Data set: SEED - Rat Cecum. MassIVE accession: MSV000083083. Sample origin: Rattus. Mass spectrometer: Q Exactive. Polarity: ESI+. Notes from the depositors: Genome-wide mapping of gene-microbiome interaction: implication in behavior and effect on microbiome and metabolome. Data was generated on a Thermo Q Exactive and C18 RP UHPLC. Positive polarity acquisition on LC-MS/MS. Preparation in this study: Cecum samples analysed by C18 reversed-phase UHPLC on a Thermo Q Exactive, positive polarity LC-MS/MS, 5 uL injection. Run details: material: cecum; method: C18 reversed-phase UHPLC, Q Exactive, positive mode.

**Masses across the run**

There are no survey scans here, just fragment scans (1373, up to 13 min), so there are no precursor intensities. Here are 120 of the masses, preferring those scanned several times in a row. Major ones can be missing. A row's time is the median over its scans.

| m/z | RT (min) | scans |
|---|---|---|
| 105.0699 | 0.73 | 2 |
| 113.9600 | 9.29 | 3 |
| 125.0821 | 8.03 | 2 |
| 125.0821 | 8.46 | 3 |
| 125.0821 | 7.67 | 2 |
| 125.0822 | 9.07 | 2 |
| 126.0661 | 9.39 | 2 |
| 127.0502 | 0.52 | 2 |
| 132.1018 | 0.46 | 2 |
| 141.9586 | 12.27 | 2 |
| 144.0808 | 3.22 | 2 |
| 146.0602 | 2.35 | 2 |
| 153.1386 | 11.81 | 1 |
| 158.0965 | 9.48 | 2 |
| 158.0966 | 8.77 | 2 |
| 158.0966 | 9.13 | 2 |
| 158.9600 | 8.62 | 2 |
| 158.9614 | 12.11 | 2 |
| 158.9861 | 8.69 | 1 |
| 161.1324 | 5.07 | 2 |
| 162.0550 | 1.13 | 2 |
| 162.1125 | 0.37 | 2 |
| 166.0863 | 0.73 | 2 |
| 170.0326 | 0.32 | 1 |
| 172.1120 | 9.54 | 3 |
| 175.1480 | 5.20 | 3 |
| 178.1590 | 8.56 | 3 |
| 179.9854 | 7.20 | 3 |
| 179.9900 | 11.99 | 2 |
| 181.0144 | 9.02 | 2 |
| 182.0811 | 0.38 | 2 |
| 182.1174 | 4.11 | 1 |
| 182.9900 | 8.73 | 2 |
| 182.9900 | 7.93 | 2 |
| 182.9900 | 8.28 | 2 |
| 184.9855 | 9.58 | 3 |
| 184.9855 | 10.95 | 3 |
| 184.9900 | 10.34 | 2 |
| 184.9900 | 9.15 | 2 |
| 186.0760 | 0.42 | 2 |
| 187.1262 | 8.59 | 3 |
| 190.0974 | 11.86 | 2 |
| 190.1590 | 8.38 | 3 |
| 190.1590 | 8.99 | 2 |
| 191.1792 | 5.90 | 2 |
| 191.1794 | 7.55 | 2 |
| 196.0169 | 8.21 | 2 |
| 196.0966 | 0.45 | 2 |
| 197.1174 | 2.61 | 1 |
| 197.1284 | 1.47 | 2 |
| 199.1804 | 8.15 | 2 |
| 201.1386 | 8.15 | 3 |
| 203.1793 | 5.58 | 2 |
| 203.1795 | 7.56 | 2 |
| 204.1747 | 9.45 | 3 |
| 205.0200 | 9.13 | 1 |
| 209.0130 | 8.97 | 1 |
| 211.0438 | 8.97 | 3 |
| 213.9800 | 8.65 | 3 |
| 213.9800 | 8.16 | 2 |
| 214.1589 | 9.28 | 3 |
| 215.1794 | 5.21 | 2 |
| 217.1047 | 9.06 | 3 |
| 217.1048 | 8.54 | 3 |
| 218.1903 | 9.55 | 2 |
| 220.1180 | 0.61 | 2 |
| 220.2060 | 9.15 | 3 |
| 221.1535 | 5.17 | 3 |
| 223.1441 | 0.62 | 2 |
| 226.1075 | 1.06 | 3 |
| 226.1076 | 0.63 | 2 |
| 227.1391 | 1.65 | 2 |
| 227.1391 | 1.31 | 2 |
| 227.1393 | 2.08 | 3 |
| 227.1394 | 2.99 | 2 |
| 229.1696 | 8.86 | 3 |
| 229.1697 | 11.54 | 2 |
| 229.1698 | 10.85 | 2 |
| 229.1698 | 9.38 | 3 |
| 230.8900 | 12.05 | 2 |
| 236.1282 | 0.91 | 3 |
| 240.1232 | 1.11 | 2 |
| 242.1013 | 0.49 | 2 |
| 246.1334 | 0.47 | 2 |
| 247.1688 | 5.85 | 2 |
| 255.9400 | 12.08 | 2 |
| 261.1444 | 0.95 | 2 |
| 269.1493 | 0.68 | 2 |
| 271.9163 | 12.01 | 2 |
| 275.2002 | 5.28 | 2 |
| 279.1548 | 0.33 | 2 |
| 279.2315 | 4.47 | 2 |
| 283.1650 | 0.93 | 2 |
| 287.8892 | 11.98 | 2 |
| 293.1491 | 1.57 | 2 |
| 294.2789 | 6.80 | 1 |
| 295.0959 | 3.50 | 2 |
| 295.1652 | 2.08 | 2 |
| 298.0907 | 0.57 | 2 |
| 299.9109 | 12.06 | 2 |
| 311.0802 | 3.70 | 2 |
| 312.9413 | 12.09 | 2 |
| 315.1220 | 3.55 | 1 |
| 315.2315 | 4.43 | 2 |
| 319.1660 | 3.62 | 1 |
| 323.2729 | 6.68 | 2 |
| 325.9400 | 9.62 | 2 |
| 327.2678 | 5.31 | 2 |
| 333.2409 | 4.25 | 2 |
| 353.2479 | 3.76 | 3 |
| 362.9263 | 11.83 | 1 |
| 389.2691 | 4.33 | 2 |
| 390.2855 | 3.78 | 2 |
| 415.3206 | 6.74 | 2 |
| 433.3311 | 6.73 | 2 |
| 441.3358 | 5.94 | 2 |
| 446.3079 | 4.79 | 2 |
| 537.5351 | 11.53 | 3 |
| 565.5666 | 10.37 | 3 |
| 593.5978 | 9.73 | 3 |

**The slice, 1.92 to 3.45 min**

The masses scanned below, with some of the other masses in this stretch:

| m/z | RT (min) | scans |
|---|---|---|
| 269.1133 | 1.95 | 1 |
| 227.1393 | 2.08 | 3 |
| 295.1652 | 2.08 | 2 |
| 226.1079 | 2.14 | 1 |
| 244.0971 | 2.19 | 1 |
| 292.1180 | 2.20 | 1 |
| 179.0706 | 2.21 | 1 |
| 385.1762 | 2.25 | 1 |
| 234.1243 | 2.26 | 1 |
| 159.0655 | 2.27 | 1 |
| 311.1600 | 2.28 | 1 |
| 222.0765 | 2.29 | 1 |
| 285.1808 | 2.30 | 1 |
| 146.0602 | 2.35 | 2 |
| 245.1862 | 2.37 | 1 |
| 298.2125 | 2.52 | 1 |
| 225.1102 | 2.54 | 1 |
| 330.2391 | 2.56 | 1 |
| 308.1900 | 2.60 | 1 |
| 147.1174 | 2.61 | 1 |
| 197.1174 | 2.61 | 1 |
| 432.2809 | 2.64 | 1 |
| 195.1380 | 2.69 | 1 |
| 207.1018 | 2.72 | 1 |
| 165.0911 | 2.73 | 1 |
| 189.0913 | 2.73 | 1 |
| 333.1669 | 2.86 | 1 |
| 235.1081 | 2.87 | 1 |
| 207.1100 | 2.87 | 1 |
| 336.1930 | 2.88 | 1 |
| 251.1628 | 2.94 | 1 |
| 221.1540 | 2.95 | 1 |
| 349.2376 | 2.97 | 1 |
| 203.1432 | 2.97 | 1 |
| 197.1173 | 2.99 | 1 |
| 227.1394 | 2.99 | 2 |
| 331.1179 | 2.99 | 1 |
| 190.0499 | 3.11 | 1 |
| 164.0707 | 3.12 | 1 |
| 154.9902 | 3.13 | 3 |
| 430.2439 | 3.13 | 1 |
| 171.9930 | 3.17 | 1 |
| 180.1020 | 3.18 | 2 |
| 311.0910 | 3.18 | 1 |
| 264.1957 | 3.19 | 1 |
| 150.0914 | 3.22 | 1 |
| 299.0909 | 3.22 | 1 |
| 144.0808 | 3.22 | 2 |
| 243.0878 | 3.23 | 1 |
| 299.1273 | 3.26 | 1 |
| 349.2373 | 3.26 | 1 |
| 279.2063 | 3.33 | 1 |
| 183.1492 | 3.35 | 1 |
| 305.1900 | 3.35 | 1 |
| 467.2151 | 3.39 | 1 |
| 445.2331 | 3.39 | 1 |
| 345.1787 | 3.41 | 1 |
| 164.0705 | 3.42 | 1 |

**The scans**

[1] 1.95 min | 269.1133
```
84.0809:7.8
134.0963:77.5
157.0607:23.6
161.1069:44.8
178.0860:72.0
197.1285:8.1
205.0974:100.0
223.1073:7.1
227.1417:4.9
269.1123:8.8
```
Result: Likely formula C12H16N2O5 ([M+H]+, ion C12H17N2O5+). Likely class: Carboxylic acids and derivatives.
Assigned peaks: 84.0809: C5H10N+ | 134.0963: C9H12N+ | 157.0607: C6H9N2O3+ | 161.1069: C10H13N2+ | 178.0860: C10H12NO2+ (C2H5NO3 lost) | 197.1285: C10H17N2O2+ (C2O3 lost) | 205.0974: C11H13N2O2+ (CH2O2 + H2O lost) | 223.1073: C11H15N2O3+ (CH2O2 lost) | 269.1123: C12H17N2O5+ (precursor)
Possible structures for C12H16N2O5 [M+H]+ (probability): NC(CCCCn1c(C=O)ccc1C(=O)O)C(=O)O (in silico) (18%) | none of these (82%)

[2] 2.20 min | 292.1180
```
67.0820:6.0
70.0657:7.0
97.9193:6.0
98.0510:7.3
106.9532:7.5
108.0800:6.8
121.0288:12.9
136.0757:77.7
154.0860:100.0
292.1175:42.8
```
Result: Composition C15H18NO5+; not identified further. Likely class: Benzene and substituted derivatives.
Assigned peaks: 70.0657: C4H8N+ | 108.0800: C7H10N+ | 121.0288: C7H5O2+ | 136.0757: C8H10NO+ | 154.0860: C8H12NO2+ | 292.1175: C15H18NO5+ (precursor)

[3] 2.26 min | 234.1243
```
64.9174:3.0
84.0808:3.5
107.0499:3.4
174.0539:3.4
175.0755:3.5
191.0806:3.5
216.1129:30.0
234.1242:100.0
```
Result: Composition C12H16N3O2+; not identified further. This scan alone may not settle the call.
Assigned peaks: 84.0808: C5H10N+ | 107.0499: C7H7O+ | 174.0539: C10H8NO2+ (C2H8N2 lost) | 175.0755: C11H11O2+ (CH5N3 lost) | 191.0806: C10H11N2O2+ (C2H5N lost) | 216.1129: C12H14N3O+ (H2O lost) | 234.1242: C12H16N3O2+ (precursor)

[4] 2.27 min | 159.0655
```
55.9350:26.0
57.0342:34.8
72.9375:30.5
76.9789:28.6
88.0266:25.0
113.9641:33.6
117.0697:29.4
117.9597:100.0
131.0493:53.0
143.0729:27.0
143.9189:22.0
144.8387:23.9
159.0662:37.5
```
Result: Ion formula probably C7H11O4+. This scan alone may not settle the call.

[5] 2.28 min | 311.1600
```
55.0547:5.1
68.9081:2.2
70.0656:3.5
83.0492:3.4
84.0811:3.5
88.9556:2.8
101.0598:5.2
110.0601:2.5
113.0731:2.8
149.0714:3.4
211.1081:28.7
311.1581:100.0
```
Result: Ranked ion formulas (unconfirmed): C15H23N2O5+, score 0.85. Top candidate: [M+H]+ of C15H22N2O5. If C15H23N2O5+: assigned ions: 211.1081 C10H15N2O3+, 149.0714 C8H9N2O+, 110.0601 C6H8NO+, 101.0598 C5H9O2+, 84.0811 C5H10N+, 83.0492 C5H7O+, 70.0656 C4H8N+, 55.0547 C4H7+.

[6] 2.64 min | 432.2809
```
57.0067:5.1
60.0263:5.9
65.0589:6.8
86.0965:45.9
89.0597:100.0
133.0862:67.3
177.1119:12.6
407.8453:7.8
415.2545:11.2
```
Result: Composition C18H42NO10+; not identified further.
Assigned peaks: 89.0597: C4H9O2+ | 133.0862: C6H13O3+ | 177.1119: C8H17O4+ | 415.2545: C18H39O10+ (NH3 lost)

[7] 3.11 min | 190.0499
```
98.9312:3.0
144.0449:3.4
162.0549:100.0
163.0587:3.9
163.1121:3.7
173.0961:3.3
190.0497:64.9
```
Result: [M+H]+ of C10H7NO3; a weak lead is Kynurenic acid, O=C(O)c1cc(=O)c2ccccc2[nH]1 or something close to it.
Assigned peaks: 162.0549: C9H8NO2+ (CO lost) | 190.0497: C10H8NO3+ (precursor)
Possible structures for C10H7NO3 [M+H]+ (probability): Kynurenic acid, O=C(O)c1cc(=O)c2ccccc2[nH]1 (39%) | 8-hydroxy-2-quinolinecarboxylic acid, O=C(O)c1ccc2cccc(O)c2n1 (5%) | none of these (56%)

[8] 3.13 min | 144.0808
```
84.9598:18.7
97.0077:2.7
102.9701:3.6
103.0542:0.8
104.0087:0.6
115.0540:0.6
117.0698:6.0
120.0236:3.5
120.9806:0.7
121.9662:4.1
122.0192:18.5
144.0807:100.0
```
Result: Composition C10H10N+; not identified further. Another ion of the same compound would help confirm this.

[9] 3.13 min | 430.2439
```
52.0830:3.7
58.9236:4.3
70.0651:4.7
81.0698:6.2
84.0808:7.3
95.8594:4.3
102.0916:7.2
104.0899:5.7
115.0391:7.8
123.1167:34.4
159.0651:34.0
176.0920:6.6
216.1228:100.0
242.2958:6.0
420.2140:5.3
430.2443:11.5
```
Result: Likely COC(=O)CCC(=O)OCCN1C(C)(C)CC(OC(=O)CCC(=O)OC)CC1(C)C (C21H35NO8, [M+H]+). Likely class: Carboxylic acids and derivatives.
Assigned peaks: 70.0651: C4H8N+ | 81.0698: C6H9+ | 84.0808: C5H10N+ tetrahydropyridinium (piperidine type) | 102.0916: C5H12NO+ | 115.0391: C5H7O3+ from *C(=O)CCC(=O)OC | 123.1167: C9H15+ | 159.0651: C7H11O4+ from *CCOC(=O)CCC(=O)OC | 176.0920: C7H14NO4+ | 216.1228: C10H18NO4+ | 430.2443: C21H36NO8+ (precursor)
Possible structures for C21H35NO8 [M+H]+ (probability): COC(=O)CCC(=O)OCCN1C(C)(C)CC(OC(=O)CCC(=O)OC)CC1(C)C (76%) | none of these (24%)

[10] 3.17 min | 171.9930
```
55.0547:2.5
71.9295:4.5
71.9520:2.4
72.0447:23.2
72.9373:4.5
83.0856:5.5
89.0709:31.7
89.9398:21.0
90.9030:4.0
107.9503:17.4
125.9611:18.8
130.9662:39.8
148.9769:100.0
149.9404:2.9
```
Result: Likely inorganic or metal-containing ion.

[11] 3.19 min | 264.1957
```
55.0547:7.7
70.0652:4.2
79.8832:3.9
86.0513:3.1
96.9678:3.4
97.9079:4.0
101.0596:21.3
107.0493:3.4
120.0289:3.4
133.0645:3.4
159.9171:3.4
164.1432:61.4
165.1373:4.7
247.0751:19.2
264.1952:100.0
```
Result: Ion formula probably C16H26NO2+.
Assigned peaks: 55.0547: C4H7+ | 70.0652: C4H8N+ | 101.0596: C5H9O2+ | 107.0493: C7H7O+ | 133.0645: C9H9O+ | 164.1432: C11H18N+ | 264.1952: C16H26NO2+ (precursor)

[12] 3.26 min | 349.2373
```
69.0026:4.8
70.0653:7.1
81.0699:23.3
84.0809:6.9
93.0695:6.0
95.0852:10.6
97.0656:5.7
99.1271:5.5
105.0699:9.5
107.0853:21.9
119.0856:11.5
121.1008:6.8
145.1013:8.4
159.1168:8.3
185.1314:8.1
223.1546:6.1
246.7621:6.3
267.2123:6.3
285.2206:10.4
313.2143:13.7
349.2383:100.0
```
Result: Neutral losses: CH2O2 + H2O to 285.2206. By mass alone: 159.1168 C12H15+, 145.1013 C11H13+, 121.1008 C9H13+, 119.0856 C9H11+, 107.0853 C8H11+, 105.0699 C8H9+, 95.0852 C7H11+, 93.0695 C7H9+, 84.0809 C5H10N+, 81.0699 C6H9+, 70.0653 C4H8N+.

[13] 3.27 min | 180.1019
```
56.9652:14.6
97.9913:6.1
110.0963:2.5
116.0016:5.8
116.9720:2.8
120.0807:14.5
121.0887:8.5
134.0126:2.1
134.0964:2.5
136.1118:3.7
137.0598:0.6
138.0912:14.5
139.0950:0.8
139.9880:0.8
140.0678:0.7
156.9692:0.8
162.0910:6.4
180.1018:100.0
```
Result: Composition C10H14NO2+; not identified further.
Assigned peaks: 110.0963: C7H12N+ (C3H2O2 lost) | 120.0807: C8H10N+ (C2H4O2 lost) | 121.0887: C8H11N+• | 134.0964: C9H12N+ (CH2O2 lost) | 136.1118: C9H14N+ (CO2 lost) | 137.0598: C8H9O2+ (C2H5N lost) | 138.0912: C8H12NO+ (C2H2O lost) | 162.0910: C10H12NO+ (H2O lost) | 180.1018: C10H14NO2+ (precursor)

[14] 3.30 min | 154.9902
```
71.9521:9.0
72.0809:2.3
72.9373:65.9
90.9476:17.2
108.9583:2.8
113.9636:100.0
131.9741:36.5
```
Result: Likely inorganic or metal-containing ion.

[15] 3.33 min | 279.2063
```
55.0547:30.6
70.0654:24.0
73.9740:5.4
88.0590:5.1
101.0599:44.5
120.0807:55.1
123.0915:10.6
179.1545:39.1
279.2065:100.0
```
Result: Ion formula probably C16H27N2O2+.
Assigned peaks: 55.0547: C4H7+ | 70.0654: C4H8N+ | 101.0599: C5H9O2+ | 120.0807: C8H10N+ | 123.0915: C7H11N2+ | 179.1545: C11H19N2+ | 279.2065: C16H27N2O2+ (precursor)

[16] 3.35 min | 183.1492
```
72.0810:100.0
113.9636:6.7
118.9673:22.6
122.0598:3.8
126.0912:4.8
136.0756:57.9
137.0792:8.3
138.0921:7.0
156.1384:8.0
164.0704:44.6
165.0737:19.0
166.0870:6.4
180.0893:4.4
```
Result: Composition C10H19N2O+; not identified further. Some main peaks are unassigned, so the spectrum may be mixed.

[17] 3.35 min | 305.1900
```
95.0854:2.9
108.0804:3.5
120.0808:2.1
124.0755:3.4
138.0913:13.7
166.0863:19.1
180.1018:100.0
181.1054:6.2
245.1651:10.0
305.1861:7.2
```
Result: No annotation.

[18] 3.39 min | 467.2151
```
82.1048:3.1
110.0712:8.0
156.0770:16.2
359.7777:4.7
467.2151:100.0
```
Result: Composition C24H32N2NaO6+; not identified further. Another ion of the same compound would help confirm this.

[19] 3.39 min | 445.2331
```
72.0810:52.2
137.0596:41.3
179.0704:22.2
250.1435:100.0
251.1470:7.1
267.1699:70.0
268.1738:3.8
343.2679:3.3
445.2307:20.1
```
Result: Tentatively JBIR-94, COc1cc(CCC(=O)NCCCCNC(=O)CCc2ccc(O)c(OC)c2)ccc1O (C24H32N2O6, [M+H]+). Likely class: Phenols.
Assigned peaks: 72.0810: C4H10N+ | 137.0596: C8H9O2+ | 179.0704: C10H11O3+ | 250.1435: C14H20NO3+ | 267.1699: C14H23N2O3+ | 445.2307: C24H33N2O6+ (precursor)
Possible structures for C24H32N2O6 [M+H]+ (probability): JBIR-94, COc1cc(CCC(=O)NCCCCNC(=O)CCc2ccc(O)c(OC)c2)ccc1O (70%) | none of these (30%)

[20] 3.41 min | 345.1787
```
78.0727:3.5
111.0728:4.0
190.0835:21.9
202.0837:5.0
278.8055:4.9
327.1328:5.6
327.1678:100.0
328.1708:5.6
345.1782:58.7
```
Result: Ion formula probably C17H26N2NaO4+. Another ion of the same compound would help confirm this.
Assigned peaks: 190.0835: C9H13NNaO2+ | 202.0837: C10H13NNaO2+ | 327.1678: C17H24N2NaO3+ (H2O lost) | 345.1782: C17H26N2NaO4+ (precursor)

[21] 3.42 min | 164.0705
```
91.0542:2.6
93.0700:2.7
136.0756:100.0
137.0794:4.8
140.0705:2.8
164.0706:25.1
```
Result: Composition C9H10NO2+; not identified further. This scan alone may not settle the call.
Assigned peaks: 136.0756: C8H10NO+ (CO lost) | 164.0706: C9H10NO2+ (precursor)

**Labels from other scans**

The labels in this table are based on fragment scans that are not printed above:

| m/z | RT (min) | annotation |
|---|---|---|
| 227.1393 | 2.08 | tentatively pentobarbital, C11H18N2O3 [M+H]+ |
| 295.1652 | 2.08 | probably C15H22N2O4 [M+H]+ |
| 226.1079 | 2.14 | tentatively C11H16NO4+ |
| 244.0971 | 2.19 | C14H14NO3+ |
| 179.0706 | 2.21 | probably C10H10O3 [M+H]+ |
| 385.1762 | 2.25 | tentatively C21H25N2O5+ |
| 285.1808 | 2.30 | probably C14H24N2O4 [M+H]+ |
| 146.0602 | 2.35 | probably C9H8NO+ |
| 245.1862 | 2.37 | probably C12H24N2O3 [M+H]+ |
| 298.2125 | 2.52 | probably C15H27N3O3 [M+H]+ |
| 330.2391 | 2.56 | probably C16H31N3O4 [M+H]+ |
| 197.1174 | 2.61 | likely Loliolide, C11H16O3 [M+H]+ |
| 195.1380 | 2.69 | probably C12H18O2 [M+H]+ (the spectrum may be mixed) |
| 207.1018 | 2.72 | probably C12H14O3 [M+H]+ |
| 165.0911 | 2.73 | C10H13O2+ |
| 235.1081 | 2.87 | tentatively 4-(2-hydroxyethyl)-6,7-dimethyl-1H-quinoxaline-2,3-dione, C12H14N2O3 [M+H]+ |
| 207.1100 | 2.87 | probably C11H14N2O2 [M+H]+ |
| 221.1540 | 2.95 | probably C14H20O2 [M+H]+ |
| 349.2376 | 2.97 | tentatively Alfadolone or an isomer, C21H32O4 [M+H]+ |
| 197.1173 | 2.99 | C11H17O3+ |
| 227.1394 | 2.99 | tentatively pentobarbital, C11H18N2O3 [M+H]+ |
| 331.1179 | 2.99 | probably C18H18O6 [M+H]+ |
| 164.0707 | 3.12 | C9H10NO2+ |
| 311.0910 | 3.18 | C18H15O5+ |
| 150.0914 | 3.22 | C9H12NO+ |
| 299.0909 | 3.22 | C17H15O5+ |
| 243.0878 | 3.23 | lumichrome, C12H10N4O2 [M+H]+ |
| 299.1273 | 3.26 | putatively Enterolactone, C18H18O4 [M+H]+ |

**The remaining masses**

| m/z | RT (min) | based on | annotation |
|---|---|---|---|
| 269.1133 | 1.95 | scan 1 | probably C12H16N2O5 [M+H]+ |
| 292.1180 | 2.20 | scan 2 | C15H18NO5+ |
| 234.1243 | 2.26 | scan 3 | probably C12H16N3O2+ |
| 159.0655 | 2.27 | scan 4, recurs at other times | tentatively C7H11O4+ (perhaps background, or a peak's tail) |
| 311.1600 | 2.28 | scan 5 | not assigned |
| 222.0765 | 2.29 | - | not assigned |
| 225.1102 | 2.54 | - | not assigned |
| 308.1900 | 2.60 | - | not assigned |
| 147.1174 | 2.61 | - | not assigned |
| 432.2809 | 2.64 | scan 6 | C18H42NO10+ |
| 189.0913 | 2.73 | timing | probably [M+H-H2O]+ of the molecule that gives 207.1018 (C12H14O3) |
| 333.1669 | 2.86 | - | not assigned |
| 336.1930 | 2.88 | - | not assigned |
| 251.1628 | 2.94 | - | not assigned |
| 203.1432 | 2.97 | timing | probably [M+H-H2O]+ of the molecule that gives 221.1540 (C14H20O2) |
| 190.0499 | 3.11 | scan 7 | tentatively Kynurenic acid or an isomer, C10H7NO3 [M+H]+ |
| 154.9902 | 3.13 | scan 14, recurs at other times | probably an inorganic or metal-containing ion (perhaps background, or a peak's tail) |
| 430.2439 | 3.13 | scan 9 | likely COC(=O)CCC(=O)OCCN1C(C)(C)CC(OC(=O)CCC(=O)OC)CC1(C)C, C21H35NO8 [M+H]+, usually a lab contaminant |
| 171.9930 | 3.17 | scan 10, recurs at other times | probably an inorganic or metal-containing ion (perhaps background, or a peak's tail) |
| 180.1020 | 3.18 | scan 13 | C10H14NO2+ |
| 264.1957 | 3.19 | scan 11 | tentatively C16H26NO2+ |
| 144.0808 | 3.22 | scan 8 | probably C10H10N+ |
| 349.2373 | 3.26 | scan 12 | not assigned |
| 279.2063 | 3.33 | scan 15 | tentatively C16H27N2O2+ |
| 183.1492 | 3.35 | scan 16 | probably C10H19N2O+ (the spectrum may be mixed) |
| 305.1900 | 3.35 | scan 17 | not assigned |
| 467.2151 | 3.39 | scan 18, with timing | probably [M+Na]+ of the molecule that gives 445.2331 (tentatively JBIR-94) |
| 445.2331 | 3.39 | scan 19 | tentatively JBIR-94, C24H32N2O6 [M+H]+ |
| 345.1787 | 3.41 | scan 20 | tentatively C17H26N2NaO4+ |
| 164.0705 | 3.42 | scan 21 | probably C9H10NO2+ |

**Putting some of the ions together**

- At 2.72 min, 2 masses probably come from one molecule, C12H14O3: 207.1018 [M+H]+ and 189.0913 [M+H-H2O]+.
- At 2.95 min, 2 masses probably come from one molecule, C14H20O2: 221.1540 [M+H]+ and 203.1432 [M+H-H2O]+.
- At 3.39 min, 2 masses probably come from one molecule, tentatively JBIR-94 (C24H32N2O6): 445.2331 [M+H]+ and 467.2151 [M+Na]+.